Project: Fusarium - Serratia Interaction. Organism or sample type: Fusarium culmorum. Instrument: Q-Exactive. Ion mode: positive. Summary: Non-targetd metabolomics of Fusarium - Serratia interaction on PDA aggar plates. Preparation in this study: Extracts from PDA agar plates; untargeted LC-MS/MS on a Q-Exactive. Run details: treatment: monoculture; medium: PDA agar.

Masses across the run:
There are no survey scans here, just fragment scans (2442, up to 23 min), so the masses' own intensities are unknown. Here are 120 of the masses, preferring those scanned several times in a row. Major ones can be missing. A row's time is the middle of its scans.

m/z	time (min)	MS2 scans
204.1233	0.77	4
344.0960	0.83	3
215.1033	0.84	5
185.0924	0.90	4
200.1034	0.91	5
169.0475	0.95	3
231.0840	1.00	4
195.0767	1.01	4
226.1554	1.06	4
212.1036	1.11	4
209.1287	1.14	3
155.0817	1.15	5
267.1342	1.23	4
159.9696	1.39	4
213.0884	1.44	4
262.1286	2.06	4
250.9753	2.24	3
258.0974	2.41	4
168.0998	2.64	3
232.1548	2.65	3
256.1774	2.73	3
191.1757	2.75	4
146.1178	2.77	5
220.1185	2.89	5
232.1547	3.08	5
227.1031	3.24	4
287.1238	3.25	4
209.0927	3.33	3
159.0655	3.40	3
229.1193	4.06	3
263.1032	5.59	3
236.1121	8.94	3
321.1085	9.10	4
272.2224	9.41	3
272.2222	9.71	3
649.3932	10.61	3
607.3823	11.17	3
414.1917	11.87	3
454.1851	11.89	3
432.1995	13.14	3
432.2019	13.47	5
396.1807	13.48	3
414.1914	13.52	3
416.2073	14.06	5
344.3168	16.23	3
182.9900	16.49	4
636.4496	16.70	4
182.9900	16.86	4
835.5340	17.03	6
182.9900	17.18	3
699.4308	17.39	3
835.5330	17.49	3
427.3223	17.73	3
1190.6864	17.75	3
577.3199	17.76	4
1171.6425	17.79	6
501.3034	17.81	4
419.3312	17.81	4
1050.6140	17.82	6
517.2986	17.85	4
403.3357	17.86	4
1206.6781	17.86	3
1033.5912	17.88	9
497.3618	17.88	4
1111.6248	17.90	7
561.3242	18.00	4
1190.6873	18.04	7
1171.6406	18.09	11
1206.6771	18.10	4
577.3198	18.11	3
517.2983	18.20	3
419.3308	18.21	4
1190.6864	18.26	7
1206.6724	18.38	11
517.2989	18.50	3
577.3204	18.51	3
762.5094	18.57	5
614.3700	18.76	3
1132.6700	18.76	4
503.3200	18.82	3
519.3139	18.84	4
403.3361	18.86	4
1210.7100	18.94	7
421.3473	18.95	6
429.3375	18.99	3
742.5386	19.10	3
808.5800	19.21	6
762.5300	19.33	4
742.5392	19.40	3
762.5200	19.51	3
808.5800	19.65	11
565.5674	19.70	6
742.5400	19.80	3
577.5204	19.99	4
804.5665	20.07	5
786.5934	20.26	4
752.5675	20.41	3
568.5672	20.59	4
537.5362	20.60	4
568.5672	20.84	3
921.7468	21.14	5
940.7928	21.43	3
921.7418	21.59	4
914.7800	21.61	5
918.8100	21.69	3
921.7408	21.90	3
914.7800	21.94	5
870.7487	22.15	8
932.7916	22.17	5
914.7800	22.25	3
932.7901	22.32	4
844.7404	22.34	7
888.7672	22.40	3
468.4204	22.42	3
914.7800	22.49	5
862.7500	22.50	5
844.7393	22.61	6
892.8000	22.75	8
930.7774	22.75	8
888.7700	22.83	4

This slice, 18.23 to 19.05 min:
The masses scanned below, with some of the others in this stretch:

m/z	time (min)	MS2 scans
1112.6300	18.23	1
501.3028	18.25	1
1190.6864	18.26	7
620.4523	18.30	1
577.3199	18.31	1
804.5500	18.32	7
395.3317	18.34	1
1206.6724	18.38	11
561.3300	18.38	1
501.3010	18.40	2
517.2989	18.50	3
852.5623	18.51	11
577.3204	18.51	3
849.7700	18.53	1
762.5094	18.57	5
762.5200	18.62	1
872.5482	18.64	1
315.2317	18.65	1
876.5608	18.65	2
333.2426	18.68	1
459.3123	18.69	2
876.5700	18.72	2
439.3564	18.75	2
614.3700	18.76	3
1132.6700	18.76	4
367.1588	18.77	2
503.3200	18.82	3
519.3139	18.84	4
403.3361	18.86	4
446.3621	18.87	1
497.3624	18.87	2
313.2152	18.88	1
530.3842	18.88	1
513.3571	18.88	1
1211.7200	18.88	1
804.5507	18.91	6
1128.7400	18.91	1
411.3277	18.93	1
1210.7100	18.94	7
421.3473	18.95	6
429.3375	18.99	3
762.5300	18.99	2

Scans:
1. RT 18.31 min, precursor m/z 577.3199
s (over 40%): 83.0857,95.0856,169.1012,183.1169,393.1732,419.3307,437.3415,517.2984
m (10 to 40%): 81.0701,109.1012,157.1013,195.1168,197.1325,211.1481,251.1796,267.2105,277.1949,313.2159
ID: Mass differences fit C2H4O2 to 517.2984. Low-mass fragments fit 169.1012 C13H13+, 157.1013 C12H13+, 109.1012 C8H13+, 95.0856 C7H11+, 83.0857 C6H11+, 81.0701 C6H9+. Formula candidates: C32H51O5P2+ 0.33.

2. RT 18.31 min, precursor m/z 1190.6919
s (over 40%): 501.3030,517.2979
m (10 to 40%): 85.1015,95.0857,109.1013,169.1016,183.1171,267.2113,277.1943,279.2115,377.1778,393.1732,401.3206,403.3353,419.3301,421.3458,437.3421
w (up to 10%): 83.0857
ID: Low-mass fragments fit 169.1016 C13H13+, 109.1013 C8H13+, 95.0857 C7H11+, 85.1015 C6H13+, 83.0857 C6H11+.

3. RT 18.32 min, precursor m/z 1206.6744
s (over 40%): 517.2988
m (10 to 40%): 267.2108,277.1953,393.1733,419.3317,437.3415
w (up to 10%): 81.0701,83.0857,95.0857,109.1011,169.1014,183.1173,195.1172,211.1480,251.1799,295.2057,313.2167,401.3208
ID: Tentative composition C64H104NO16S2+. Another ion of the same compound would help confirm this. (p = 0.68).
Fragment ions:
  437.3415 C30H45O2+
  419.3317 C30H43O+
  401.3208 C30H41+
  393.1733 C21H29O5S+
  313.2167 C21H29O2+
  295.2057 C21H27O+
  277.1953 C21H25+
  267.2108 C20H27+
  251.1799 C19H23+
  211.1480 C16H19+
  195.1172 C15H15+
  183.1173 C14H15+
  169.1014 C13H13+
  109.1011 C8H13+
  95.0857 C7H11+
  83.0857 C6H11+
  81.0701 C6H9+

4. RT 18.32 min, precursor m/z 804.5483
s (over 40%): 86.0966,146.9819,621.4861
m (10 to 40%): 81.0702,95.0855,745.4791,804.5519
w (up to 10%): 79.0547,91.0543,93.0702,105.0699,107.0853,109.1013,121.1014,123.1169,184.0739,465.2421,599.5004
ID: Tentatively the lipid PC 36:4 (C44H80NO8P, [M+Na]+). (p = 0.59).
Fragment ions:
  804.5519 precursor
  745.4791 C41H71NaO8P+
  599.5004 C37H68NaO4+
  465.2421 C25H38O6P+
  146.9819 C2H5NaO4P+
  109.1013 C8H13+
  95.0855 C7H11+
  86.0966 C5H12N+
  81.0702 C6H9+

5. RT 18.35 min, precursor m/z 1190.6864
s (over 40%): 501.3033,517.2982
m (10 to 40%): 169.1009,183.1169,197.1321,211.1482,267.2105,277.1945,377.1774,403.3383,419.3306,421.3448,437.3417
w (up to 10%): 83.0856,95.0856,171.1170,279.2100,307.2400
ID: Low-mass fragments fit 171.1170 C13H15+, 169.1009 C13H13+, 95.0856 C7H11+, 83.0856 C6H11+.

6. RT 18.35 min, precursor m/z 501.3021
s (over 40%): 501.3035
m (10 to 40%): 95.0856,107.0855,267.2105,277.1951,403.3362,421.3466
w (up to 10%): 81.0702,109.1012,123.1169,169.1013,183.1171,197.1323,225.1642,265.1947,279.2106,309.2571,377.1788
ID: Mass differences fit SO3 to 421.3466. Low-mass fragments fit 169.1013 C13H13+, 123.1169 C9H15+, 109.1012 C8H13+, 107.0855 C8H11+, 95.0856 C7H11+, 81.0702 C6H9+.

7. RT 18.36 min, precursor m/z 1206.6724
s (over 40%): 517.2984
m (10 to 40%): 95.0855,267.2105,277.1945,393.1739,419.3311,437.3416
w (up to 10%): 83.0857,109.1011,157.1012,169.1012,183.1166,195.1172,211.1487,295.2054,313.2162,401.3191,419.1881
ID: Low-mass fragments fit 169.1012 C13H13+, 157.1012 C12H13+, 109.1011 C8H13+, 95.0855 C7H11+, 83.0857 C6H11+.

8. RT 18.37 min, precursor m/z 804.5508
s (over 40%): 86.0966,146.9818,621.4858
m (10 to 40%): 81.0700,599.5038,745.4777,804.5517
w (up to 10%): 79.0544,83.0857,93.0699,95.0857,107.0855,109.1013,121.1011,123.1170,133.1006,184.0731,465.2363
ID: Tentatively the lipid PC 36:4 (C44H80NO8P, [M+Na]+). (p = 0.59).
Fragment ions:
  804.5517 precursor
  745.4777 C41H71NaO8P+
  146.9818 C2H5NaO4P+
  109.1013 C8H13+
  95.0857 C7H11+
  86.0966 C5H12N+
  81.0700 C6H9+

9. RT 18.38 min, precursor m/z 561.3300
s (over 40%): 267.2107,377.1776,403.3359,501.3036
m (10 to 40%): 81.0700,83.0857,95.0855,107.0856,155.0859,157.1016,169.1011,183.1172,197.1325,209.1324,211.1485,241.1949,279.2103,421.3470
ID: Low-mass fragments fit 169.1011 C13H13+, 157.1016 C12H13+, 155.0859 C12H11+, 107.0856 C8H11+, 95.0855 C7H11+, 83.0857 C6H11+, 81.0700 C6H9+.

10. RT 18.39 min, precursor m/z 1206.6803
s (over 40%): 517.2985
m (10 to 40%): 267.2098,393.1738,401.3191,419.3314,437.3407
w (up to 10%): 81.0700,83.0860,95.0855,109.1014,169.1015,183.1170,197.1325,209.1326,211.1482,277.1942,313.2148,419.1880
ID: Low-mass fragments fit 169.1015 C13H13+, 109.1014 C8H13+, 95.0855 C7H11+, 83.0860 C6H11+, 81.0700 C6H9+.

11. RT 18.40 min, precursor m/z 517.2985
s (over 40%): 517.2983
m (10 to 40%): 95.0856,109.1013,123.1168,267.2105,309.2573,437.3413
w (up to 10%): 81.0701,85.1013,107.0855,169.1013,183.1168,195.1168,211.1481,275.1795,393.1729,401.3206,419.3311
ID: Mass differences fit SO3 to 437.3413. Formula candidates: C30H45O5S+ 0.80. If C30H45O5S+: assigned product ions: 437.3413 C30H45O2+, 419.3311 C30H43O+, 393.1729 C21H29O5S+, 309.2573 C23H33+, 275.1795 C21H23+, 267.2105 C20H27+, 211.1481 C16H19+, 195.1168 C15H15+, 183.1168 C14H15+, 169.1013 C13H13+, 123.1168 C9H15+, 109.1013 C8H13+, 107.0855 C8H11+, 95.0856 C7H11+, 85.1013 C6H13+, 81.0701 C6H9+.

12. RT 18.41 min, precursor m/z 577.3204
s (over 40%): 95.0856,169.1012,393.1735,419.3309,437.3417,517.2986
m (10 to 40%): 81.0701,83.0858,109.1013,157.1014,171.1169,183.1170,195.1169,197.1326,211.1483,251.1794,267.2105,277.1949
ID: Mass differences fit C2H4O2 to 517.2986. Low-mass fragments fit 171.1169 C13H15+, 169.1012 C13H13+, 157.1014 C12H13+, 109.1013 C8H13+, 95.0856 C7H11+, 83.0858 C6H11+, 81.0701 C6H9+. Formula candidates: C32H51O5P2+ 0.44.

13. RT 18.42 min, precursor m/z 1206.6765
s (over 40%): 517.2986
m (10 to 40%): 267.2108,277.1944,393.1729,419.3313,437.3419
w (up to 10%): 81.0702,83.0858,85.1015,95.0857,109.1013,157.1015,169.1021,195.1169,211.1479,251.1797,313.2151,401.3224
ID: Low-mass fragments fit 169.1021 C13H13+, 157.1015 C12H13+, 109.1013 C8H13+, 95.0857 C7H11+, 85.1015 C6H13+, 83.0858 C6H11+, 81.0702 C6H9+.

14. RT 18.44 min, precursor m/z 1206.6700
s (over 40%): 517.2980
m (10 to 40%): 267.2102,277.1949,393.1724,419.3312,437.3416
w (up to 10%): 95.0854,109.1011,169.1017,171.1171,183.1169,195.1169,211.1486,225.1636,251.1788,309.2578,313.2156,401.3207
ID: Low-mass fragments fit 171.1171 C13H15+, 169.1017 C13H13+, 109.1011 C8H13+, 95.0854 C7H11+.

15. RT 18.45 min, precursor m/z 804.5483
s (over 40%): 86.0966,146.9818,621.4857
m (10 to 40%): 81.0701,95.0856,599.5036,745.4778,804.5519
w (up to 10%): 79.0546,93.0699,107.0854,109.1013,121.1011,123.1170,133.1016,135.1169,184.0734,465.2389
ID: Tentatively the lipid PC 36:4 (C44H80NO8P, [M+Na]+). (p = 0.60).
Fragment ions:
  804.5519 precursor
  745.4778 C41H71NaO8P+
  146.9818 C2H5NaO4P+
  109.1013 C8H13+
  95.0856 C7H11+
  93.0699 C7H9+
  86.0966 C5H12N+
  81.0701 C6H9+

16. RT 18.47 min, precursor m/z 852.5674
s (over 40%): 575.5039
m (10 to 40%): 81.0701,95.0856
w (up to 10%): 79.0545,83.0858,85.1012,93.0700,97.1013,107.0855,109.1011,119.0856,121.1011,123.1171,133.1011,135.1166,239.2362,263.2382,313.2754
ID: Low-mass fragments fit 109.1011 C8H13+, 95.0856 C7H11+, 83.0858 C6H11+, 81.0701 C6H9+.

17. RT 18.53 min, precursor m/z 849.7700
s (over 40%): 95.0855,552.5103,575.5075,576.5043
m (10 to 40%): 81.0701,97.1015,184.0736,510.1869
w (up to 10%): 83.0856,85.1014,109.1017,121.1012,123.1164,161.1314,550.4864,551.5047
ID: Tentative composition C53H102NO6+. The selected precursor is its M+1 isotope peak. (p = 0.62)

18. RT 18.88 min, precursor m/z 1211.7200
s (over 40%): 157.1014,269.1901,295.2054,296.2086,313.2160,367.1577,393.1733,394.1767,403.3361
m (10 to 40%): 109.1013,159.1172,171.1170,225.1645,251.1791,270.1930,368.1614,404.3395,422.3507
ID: Low-mass fragments fit 171.1170 C13H15+, 159.1172 C12H15+, 157.1014 C12H13+, 109.1013 C8H13+.

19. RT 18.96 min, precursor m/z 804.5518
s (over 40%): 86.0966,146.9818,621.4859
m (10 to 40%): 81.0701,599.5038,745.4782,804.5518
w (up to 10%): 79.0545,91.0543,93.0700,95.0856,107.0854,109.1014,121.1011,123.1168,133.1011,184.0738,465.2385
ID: Tentatively the lipid PC 36:4 (C44H80NO8P, [M+Na]+). (p = 0.59).
Fragment ions:
  804.5518 precursor
  745.4782 C41H71NaO8P+
  146.9818 C2H5NaO4P+
  109.1014 C8H13+
  95.0856 C7H11+
  93.0700 C7H9+
  86.0966 C5H12N+
  81.0701 C6H9+

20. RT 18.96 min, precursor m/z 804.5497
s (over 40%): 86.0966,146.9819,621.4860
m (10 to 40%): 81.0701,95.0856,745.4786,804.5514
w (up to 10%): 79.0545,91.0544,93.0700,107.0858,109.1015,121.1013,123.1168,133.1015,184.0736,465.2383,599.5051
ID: Tentatively the lipid PC 36:4 (C44H80NO8P, [M+Na]+). (p = 0.59).
Fragment ions:
  804.5514 precursor
  745.4786 C41H71NaO8P+
  599.5051 C39H67O4+
  146.9819 C2H5NaO4P+
  109.1015 C8H13+
  95.0856 C7H11+
  86.0966 C5H12N+
  81.0701 C6H9+

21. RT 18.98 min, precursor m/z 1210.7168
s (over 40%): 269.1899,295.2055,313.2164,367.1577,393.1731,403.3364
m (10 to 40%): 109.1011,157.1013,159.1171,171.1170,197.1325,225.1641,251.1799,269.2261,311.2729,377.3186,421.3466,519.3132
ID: Low-mass fragments fit 171.1170 C13H15+, 159.1171 C12H15+, 157.1013 C12H13+, 109.1011 C8H13+.

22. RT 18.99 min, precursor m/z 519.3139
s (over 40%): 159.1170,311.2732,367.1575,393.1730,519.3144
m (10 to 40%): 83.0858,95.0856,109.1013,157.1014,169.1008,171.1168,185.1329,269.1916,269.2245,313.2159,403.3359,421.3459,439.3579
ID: Mass differences fit SO3 to 439.3579. Formula candidates: C30H47O5S+ 0.81. If C30H47O5S+: assigned ions: 439.3579 C30H47O2+, 421.3459 C30H45O+, 393.1730 C21H29O5S+, 367.1575 C19H27O5S+, 313.2159 C21H29O2+, 311.2732 C23H35+, 269.1916 C19H25O+, 185.1329 C14H17+, 171.1168 C13H15+, 169.1008 C13H13+, 159.1170 C12H15+, 157.1014 C12H13+, 109.1013 C8H13+, 95.0856 C7H11+, 83.0858 C6H11+.

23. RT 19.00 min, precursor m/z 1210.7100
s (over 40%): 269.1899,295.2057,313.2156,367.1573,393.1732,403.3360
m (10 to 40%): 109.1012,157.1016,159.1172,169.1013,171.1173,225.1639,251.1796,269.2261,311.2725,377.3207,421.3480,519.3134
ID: Low-mass fragments fit 171.1173 C13H15+, 169.1013 C13H13+, 159.1172 C12H15+, 157.1016 C12H13+, 109.1012 C8H13+.

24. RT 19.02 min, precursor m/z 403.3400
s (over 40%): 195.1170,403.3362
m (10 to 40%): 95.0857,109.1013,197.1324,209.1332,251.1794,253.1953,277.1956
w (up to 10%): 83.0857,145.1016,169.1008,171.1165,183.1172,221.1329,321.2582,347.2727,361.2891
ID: Low-mass fragments fit 171.1165 C13H15+, 169.1008 C13H13+, 145.1016 C11H13+, 109.1013 C8H13+, 95.0857 C7H11+, 83.0857 C6H11+.

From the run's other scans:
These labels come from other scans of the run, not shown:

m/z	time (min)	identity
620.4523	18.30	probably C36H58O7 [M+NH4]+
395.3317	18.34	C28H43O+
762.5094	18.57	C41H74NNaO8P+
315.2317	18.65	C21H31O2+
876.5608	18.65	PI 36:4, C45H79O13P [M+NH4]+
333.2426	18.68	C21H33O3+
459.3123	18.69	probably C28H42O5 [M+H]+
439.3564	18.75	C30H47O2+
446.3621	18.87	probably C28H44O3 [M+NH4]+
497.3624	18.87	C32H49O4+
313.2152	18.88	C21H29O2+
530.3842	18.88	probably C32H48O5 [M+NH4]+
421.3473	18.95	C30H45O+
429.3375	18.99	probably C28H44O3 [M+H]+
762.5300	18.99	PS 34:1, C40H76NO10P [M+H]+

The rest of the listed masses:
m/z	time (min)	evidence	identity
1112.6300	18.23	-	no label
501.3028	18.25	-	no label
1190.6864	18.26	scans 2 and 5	no label
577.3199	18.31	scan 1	no label
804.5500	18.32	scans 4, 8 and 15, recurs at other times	tentatively PC 36:4, C44H80NO8P [M+Na]+ (perhaps background, or a peak's tail)
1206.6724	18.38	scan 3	tentatively C64H104NO16S2+
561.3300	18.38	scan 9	no label
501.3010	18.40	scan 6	no label
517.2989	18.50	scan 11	no label
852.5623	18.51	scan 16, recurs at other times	no label (perhaps background, or a peak's tail)
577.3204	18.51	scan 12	no label
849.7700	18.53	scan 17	perhaps an isotope peak of C53H102NO6+
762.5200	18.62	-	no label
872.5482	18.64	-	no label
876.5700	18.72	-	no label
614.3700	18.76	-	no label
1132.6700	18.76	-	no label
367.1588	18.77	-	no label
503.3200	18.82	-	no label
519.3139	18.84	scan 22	no label
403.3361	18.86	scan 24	no label
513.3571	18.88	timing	probably [M+H]+ of the molecule that gives 530.3842 (C32H48O5)
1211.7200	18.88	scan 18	no label
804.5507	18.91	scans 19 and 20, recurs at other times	tentatively PC 36:4, C44H80NO8P [M+Na]+ (perhaps background, or a peak's tail)
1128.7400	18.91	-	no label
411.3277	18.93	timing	probably [M+H-H2O]+ of the molecule that gives 429.3375 (C28H44O3)
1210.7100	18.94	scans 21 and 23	no label

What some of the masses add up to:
- At 18.88 min, 2 masses probably come from one molecule, C32H48O5: 530.3842 [M+NH4]+ and 513.3571 [M+H]+.
- At 18.99 min, 2 masses probably come from one molecule, C28H44O3: 429.3375 [M+H]+ and 411.3277 [M+H-H2O]+.